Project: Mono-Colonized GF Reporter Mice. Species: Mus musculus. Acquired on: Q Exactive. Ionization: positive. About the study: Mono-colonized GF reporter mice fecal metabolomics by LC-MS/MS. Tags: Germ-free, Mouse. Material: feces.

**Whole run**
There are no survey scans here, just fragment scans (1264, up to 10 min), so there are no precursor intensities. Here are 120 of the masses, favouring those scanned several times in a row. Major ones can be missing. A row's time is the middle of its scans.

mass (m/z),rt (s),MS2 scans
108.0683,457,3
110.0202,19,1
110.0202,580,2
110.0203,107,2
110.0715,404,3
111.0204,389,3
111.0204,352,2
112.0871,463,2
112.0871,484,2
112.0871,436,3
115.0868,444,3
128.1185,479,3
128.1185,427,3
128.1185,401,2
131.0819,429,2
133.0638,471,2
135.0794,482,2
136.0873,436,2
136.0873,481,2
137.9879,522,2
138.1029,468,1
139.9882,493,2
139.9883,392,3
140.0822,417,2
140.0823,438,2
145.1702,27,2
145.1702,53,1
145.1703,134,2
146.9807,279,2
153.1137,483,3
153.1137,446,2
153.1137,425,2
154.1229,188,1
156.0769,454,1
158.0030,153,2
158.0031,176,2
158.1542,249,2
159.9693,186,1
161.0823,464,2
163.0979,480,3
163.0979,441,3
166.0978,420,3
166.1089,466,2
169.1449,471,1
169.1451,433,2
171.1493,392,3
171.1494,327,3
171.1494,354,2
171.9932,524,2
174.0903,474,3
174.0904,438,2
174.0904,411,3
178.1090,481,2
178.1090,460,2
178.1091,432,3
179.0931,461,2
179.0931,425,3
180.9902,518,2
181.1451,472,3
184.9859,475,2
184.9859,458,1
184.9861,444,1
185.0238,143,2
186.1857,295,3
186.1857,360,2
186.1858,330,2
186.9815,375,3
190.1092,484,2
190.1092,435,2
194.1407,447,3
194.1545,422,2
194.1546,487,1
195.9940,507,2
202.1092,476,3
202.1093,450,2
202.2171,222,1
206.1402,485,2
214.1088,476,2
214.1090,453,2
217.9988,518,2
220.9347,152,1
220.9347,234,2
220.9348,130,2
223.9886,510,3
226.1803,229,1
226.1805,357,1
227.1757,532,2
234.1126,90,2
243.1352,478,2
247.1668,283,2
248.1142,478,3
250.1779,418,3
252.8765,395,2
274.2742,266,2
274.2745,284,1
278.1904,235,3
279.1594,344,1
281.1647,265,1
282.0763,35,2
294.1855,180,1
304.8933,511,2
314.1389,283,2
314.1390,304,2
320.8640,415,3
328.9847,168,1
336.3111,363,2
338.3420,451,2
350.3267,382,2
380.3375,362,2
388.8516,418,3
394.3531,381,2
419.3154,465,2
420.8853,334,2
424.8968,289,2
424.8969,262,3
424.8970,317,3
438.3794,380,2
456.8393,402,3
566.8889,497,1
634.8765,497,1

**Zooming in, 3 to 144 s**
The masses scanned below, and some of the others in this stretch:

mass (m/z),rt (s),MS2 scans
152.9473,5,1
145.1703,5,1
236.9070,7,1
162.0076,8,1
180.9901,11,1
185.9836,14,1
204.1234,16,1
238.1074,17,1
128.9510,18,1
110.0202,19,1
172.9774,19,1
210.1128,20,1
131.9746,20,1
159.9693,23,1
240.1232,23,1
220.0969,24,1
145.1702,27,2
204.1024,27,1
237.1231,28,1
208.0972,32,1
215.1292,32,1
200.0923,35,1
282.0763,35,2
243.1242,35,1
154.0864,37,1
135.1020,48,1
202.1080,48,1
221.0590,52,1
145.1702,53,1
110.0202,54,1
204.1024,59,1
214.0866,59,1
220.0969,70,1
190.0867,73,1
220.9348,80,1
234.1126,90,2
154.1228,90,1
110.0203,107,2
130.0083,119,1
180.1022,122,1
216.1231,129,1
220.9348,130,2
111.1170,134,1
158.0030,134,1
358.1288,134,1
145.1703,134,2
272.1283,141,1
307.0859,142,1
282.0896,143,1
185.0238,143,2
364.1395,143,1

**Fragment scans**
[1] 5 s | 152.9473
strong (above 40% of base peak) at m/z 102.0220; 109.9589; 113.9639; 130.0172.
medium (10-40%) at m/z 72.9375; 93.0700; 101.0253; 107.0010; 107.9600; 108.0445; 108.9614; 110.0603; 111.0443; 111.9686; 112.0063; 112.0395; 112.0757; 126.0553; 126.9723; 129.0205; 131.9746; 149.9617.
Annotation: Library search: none. Formula: undetermined.

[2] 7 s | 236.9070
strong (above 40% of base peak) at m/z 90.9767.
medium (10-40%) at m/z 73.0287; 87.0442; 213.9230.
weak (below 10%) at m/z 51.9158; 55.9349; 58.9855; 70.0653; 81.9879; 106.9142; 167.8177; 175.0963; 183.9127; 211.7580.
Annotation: Reads as inorganic or metal-containing ion.

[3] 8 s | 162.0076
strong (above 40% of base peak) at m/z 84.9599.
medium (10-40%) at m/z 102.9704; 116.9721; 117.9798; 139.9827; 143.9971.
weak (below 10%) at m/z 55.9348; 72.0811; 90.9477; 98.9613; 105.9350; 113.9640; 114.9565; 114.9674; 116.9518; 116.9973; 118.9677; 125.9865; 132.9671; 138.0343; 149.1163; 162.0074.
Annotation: Reads as inorganic or metal-containing ion.

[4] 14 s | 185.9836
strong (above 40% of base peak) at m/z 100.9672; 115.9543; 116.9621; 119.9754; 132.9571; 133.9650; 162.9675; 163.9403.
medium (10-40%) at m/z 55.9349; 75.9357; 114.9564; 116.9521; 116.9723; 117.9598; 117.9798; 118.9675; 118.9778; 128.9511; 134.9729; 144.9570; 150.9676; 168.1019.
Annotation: Reads as inorganic or metal-containing ion.

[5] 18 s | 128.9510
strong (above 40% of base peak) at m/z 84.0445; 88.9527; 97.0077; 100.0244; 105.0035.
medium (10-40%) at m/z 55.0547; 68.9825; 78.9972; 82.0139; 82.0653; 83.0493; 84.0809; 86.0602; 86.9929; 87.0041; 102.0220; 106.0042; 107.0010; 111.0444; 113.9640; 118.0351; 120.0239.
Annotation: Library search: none. Formula: undetermined.

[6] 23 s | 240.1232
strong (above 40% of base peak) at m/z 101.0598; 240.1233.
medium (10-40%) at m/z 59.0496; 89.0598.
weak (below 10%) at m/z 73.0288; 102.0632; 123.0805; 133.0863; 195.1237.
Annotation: Ion formula probably C12H18NO4+.
Annotated peaks: 240.1233 = precursor; 101.0598 = C5H9O2+; 89.0598 = C4H9O2+; 73.0288 = C3H5O2+; 59.0496 = C3H7O+

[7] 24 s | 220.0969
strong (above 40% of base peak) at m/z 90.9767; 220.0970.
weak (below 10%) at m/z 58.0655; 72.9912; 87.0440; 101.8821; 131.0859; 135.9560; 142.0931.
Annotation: Ion formula probably C12H14NO3+.

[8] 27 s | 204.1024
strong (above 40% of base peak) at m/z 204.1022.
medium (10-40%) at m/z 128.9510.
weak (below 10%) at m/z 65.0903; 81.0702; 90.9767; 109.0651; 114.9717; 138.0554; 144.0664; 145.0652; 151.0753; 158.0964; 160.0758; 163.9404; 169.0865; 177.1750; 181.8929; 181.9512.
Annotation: Ion formula probably C12H14NO2+. This scan alone may not settle the call.

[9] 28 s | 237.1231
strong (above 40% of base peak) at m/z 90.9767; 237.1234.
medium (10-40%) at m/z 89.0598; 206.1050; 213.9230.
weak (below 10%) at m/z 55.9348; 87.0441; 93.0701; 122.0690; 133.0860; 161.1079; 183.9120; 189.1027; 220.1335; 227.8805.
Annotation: Ion formula probably C12H17N2O3+. This scan alone may not settle the call.

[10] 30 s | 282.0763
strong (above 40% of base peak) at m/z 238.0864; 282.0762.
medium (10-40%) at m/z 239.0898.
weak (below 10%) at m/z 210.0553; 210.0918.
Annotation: Ion C16H12NO4+, likely [M+H]+ of C16H11NO4; structure open.
Annotated peaks: 282.0762 = precursor; 238.0864 = C15H12NO2+ loss of CO2; 210.0553 = C13H8NO2+ loss of C3H4O2

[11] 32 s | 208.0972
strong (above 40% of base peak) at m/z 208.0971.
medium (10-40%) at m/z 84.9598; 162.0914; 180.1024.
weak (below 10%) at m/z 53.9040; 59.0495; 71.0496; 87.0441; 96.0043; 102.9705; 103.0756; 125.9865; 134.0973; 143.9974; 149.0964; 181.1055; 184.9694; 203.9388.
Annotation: Ion formula C11H14NO3+; adduct and structure open. This scan alone may not settle the call.
Annotated peaks: 208.0971 = precursor; 180.1024 = C10H14NO2+ loss of CO; 162.0914 = C10H12NO+ loss of CH2O2; 149.0964 = C10H13O+ loss of CHNO2; 134.0973 = C9H12N+ loss of C2H2O3; 103.0756 = C5H11O2+; 87.0441 = C4H7O2+; 71.0496 = C4H7O+; 59.0495 = C3H7O+

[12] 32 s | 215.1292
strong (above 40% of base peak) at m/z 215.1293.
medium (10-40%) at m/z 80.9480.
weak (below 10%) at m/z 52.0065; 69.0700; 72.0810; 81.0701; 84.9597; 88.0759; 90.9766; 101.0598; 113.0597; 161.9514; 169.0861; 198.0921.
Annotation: Reads as inorganic or metal-containing ion. This scan alone may not settle the call.

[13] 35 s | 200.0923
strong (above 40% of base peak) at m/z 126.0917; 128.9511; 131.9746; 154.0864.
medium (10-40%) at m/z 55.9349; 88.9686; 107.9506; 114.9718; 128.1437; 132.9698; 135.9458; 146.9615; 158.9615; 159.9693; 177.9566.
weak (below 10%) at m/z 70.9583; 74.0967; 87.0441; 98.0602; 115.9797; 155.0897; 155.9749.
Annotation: Ion formula probably C9H14NO4+. This scan alone may not settle the call. Some main peaks are unassigned, so the spectrum may be mixed.

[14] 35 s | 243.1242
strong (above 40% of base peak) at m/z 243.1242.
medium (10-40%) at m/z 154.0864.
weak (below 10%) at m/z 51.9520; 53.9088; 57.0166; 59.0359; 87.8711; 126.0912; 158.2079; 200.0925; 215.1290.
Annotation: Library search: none. Formula: undetermined. Mass differences fit CO to 215.1290.

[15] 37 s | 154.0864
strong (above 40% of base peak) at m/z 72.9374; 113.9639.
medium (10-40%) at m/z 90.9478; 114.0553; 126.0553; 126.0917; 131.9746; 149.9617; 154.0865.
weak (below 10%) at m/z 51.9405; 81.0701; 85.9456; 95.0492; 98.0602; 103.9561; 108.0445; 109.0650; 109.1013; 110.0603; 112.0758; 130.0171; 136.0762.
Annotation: Ion formula C8H12NO2+; adduct and structure open. This scan alone may not settle the call. Some main peaks are unassigned, so the spectrum may be mixed.

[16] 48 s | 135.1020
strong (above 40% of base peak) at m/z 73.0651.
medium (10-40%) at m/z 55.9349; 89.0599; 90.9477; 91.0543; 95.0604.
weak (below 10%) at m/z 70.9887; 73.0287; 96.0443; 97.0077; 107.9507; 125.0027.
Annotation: [M+H]+ of C6H14O3, probably 2-(2-Ethoxyethoxy)ethanol, CCOCCOCCO. Class: Organooxygen compounds.
Candidates for C6H14O3 [M+H]+, with the chance of each: 2-(2-Ethoxyethoxy)ethanol, CCOCCOCCO (80%); something else (20%)
Annotated peaks: 89.0599 = C4H9O2+ loss of C2H6O; 73.0651 = C4H9O+ (*CCOCC); 73.0287 = C3H5O2+

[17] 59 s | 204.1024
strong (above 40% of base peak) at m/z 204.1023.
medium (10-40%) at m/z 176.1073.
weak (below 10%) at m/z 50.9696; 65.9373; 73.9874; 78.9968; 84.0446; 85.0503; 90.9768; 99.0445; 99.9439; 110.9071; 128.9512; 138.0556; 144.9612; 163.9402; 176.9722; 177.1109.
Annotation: Ion formula probably C12H14NO2+.
Annotated peaks: 204.1023 = precursor; 176.1073 = C11H14NO+ loss of CO; 138.0556 = C7H8NO2+ loss of C5H6; 99.0445 = C5H7O2+; 84.0446 = C4H6NO+

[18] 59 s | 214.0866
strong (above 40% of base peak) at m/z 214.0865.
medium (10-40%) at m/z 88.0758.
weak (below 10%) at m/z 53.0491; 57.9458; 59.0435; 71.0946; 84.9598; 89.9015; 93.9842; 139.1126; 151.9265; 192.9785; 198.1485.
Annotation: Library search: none. Formula: undetermined. Low-mass fragments fit 139.1126 C9H15O+, 88.0758 C4H10NO+.

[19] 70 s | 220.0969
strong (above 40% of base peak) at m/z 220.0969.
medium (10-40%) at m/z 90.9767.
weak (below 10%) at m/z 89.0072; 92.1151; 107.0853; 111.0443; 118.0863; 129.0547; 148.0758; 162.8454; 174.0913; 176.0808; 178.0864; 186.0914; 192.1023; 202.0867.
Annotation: Ion formula probably C12H14NO3+.

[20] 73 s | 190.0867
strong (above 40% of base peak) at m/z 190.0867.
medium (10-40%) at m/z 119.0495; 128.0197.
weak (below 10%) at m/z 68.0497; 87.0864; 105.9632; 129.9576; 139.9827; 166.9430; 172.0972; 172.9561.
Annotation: Ion formula probably C11H12NO2+. This scan alone may not settle the call.

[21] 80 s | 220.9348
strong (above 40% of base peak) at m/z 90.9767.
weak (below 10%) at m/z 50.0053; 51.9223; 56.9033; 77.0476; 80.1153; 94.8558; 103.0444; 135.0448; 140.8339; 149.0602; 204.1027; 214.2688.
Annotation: Reads as inorganic or metal-containing ion. This scan alone may not settle the call.

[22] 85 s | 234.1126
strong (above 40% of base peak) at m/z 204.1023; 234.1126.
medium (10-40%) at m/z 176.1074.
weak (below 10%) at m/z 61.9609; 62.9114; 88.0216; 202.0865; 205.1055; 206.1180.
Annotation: Ion C13H16NO3+, likely [M+H]+ of C13H15NO3; structure open.
Annotated peaks: 234.1126 = precursor; 206.1180 = C12H16NO2+ loss of CO; 204.1023 = C12H14NO2+ loss of CH2O; 202.0865 = C12H12NO2+ loss of CH4O; 176.1074 = C11H14NO+ loss of C2H2O2

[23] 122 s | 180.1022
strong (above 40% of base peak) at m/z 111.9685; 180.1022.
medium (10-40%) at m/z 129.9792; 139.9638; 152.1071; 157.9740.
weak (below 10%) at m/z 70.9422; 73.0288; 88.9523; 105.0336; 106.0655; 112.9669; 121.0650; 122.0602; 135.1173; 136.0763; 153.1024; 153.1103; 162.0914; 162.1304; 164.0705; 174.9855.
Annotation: Ion C10H14NO2+, likely [M+H]+ of C10H13NO2; structure open. Some main peaks are unassigned, so the spectrum may be mixed.

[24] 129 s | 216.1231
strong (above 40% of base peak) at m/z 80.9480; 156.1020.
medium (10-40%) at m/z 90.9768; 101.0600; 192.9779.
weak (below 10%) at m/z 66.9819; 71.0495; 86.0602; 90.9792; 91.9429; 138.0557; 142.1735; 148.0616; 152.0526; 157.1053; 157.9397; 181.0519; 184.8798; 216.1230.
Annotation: Ion C10H18NO4+, likely [M+H]+ of C10H17NO4; structure open. Some main peaks are unassigned, so the spectrum may be mixed.

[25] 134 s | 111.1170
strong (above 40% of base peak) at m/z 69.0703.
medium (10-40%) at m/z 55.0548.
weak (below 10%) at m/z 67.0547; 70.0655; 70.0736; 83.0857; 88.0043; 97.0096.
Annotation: Ion C8H15+, likely [M+H-H2O]+ of C8H16O; structure open. This scan alone may not settle the call.
Candidates for C8H16O [M+H-H2O]+, with the chance of each: 1-Octen-3-ol, C=CC(O)CCCCC (22%); something else (78%)
Annotated peaks: 69.0703 = C5H9+ loss of C3H6; 55.0548 = C4H7+ loss of C4H8

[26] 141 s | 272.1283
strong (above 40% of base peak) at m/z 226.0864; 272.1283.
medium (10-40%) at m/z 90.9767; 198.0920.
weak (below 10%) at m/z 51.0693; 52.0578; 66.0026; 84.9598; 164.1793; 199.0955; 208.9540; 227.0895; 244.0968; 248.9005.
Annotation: Ion C16H18NO3+, likely [M+H]+ of C16H17NO3; structure open.
Annotated peaks: 272.1283 = precursor; 244.0968 = C14H14NO3+ loss of C2H4; 226.0864 = C14H12NO2+ loss of C2H6O; 198.0920 = C13H12NO+ loss of C3H6O2

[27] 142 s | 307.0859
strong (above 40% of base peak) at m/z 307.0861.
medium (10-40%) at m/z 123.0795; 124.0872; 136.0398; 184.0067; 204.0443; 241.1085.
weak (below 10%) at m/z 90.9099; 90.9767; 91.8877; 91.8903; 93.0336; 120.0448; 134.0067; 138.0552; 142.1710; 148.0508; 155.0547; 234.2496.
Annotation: [M+H]+ of C13H14N4O3S, probably Cc1cc(C)nc(NS(=O)(=O)c2ccc(NC=O)cc2)n1. Class: Benzene and substituted derivatives.
Candidates for C13H14N4O3S [M+H]+, with the chance of each: Cc1cc(C)nc(NS(=O)(=O)c2ccc(NC=O)cc2)n1 (71%); something else (29%)
Annotated peaks: 307.0861 = precursor; 241.1085 = C13H13N4O+ loss of H2O2S; 204.0443 = C6H10N3O3S+; 184.0067 = C7H6NO3S+ (*S(=O)(=O)c1ccc(NC=O)cc1); 148.0508 = C7H6N3O+; 138.0552 = C7H8NO2+; 136.0398 = C7H6NO2+; 134.0067 = C7H4NS+; 124.0872 = C6H10N3+ (*Nc1nc(C)cc(C)n1); 123.0795 = C6H9N3+•; 120.0448 = C7H6NO+ (*c1ccc(NC=O)cc1); 93.0336 = C6H5O+

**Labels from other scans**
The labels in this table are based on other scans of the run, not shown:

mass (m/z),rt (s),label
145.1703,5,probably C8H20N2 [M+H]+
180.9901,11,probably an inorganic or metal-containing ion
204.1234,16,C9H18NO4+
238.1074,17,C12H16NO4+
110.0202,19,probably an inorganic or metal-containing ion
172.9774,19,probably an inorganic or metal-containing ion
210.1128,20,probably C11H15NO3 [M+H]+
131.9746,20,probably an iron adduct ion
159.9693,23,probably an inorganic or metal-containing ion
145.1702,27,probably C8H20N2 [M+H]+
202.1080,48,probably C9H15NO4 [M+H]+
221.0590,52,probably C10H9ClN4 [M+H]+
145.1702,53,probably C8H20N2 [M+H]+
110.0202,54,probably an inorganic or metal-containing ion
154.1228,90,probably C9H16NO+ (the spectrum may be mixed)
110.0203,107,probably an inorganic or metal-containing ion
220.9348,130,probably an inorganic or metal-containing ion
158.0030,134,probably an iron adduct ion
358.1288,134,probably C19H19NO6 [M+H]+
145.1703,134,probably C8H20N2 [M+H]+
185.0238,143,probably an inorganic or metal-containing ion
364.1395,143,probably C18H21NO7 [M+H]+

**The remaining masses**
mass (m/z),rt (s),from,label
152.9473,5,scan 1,unlabelled
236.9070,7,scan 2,probably an inorganic or metal-containing ion
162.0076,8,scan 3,probably an inorganic or metal-containing ion
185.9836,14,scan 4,probably an inorganic or metal-containing ion
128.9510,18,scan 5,unlabelled
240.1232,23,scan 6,tentatively C12H18NO4+
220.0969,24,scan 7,tentatively C12H14NO3+
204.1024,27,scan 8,tentatively C12H14NO2+
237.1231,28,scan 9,tentatively C12H17N2O3+
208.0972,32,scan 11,probably C11H14NO3+
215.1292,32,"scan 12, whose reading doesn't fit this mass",unlabelled
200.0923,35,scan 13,tentatively C9H14NO4+ (the spectrum may be mixed)
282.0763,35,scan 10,probably C16H11NO4 [M+H]+
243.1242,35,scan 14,unlabelled
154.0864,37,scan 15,probably C8H12NO2+ (the spectrum may be mixed)
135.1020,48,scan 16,"likely 2-(2-Ethoxyethoxy)ethanol, C6H14O3 [M+H]+, usually a lab contaminant"
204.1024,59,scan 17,tentatively C12H14NO2+
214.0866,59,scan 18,unlabelled
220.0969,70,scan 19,tentatively C12H14NO3+
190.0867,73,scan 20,tentatively C11H12NO2+
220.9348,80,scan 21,probably an inorganic or metal-containing ion
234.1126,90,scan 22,probably C13H15NO3 [M+H]+
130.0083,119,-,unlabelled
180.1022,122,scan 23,probably C10H13NO2 [M+H]+ (the spectrum may be mixed)
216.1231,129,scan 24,probably C10H17NO4 [M+H]+ (the spectrum may be mixed)
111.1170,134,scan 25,probably C8H16O [M+H-H2O]+
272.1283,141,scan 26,probably C16H17NO3 [M+H]+
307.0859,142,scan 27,"likely Cc1cc(C)nc(NS(=O)(=O)c2ccc(NC=O)cc2)n1, C13H14N4O3S [M+H]+"
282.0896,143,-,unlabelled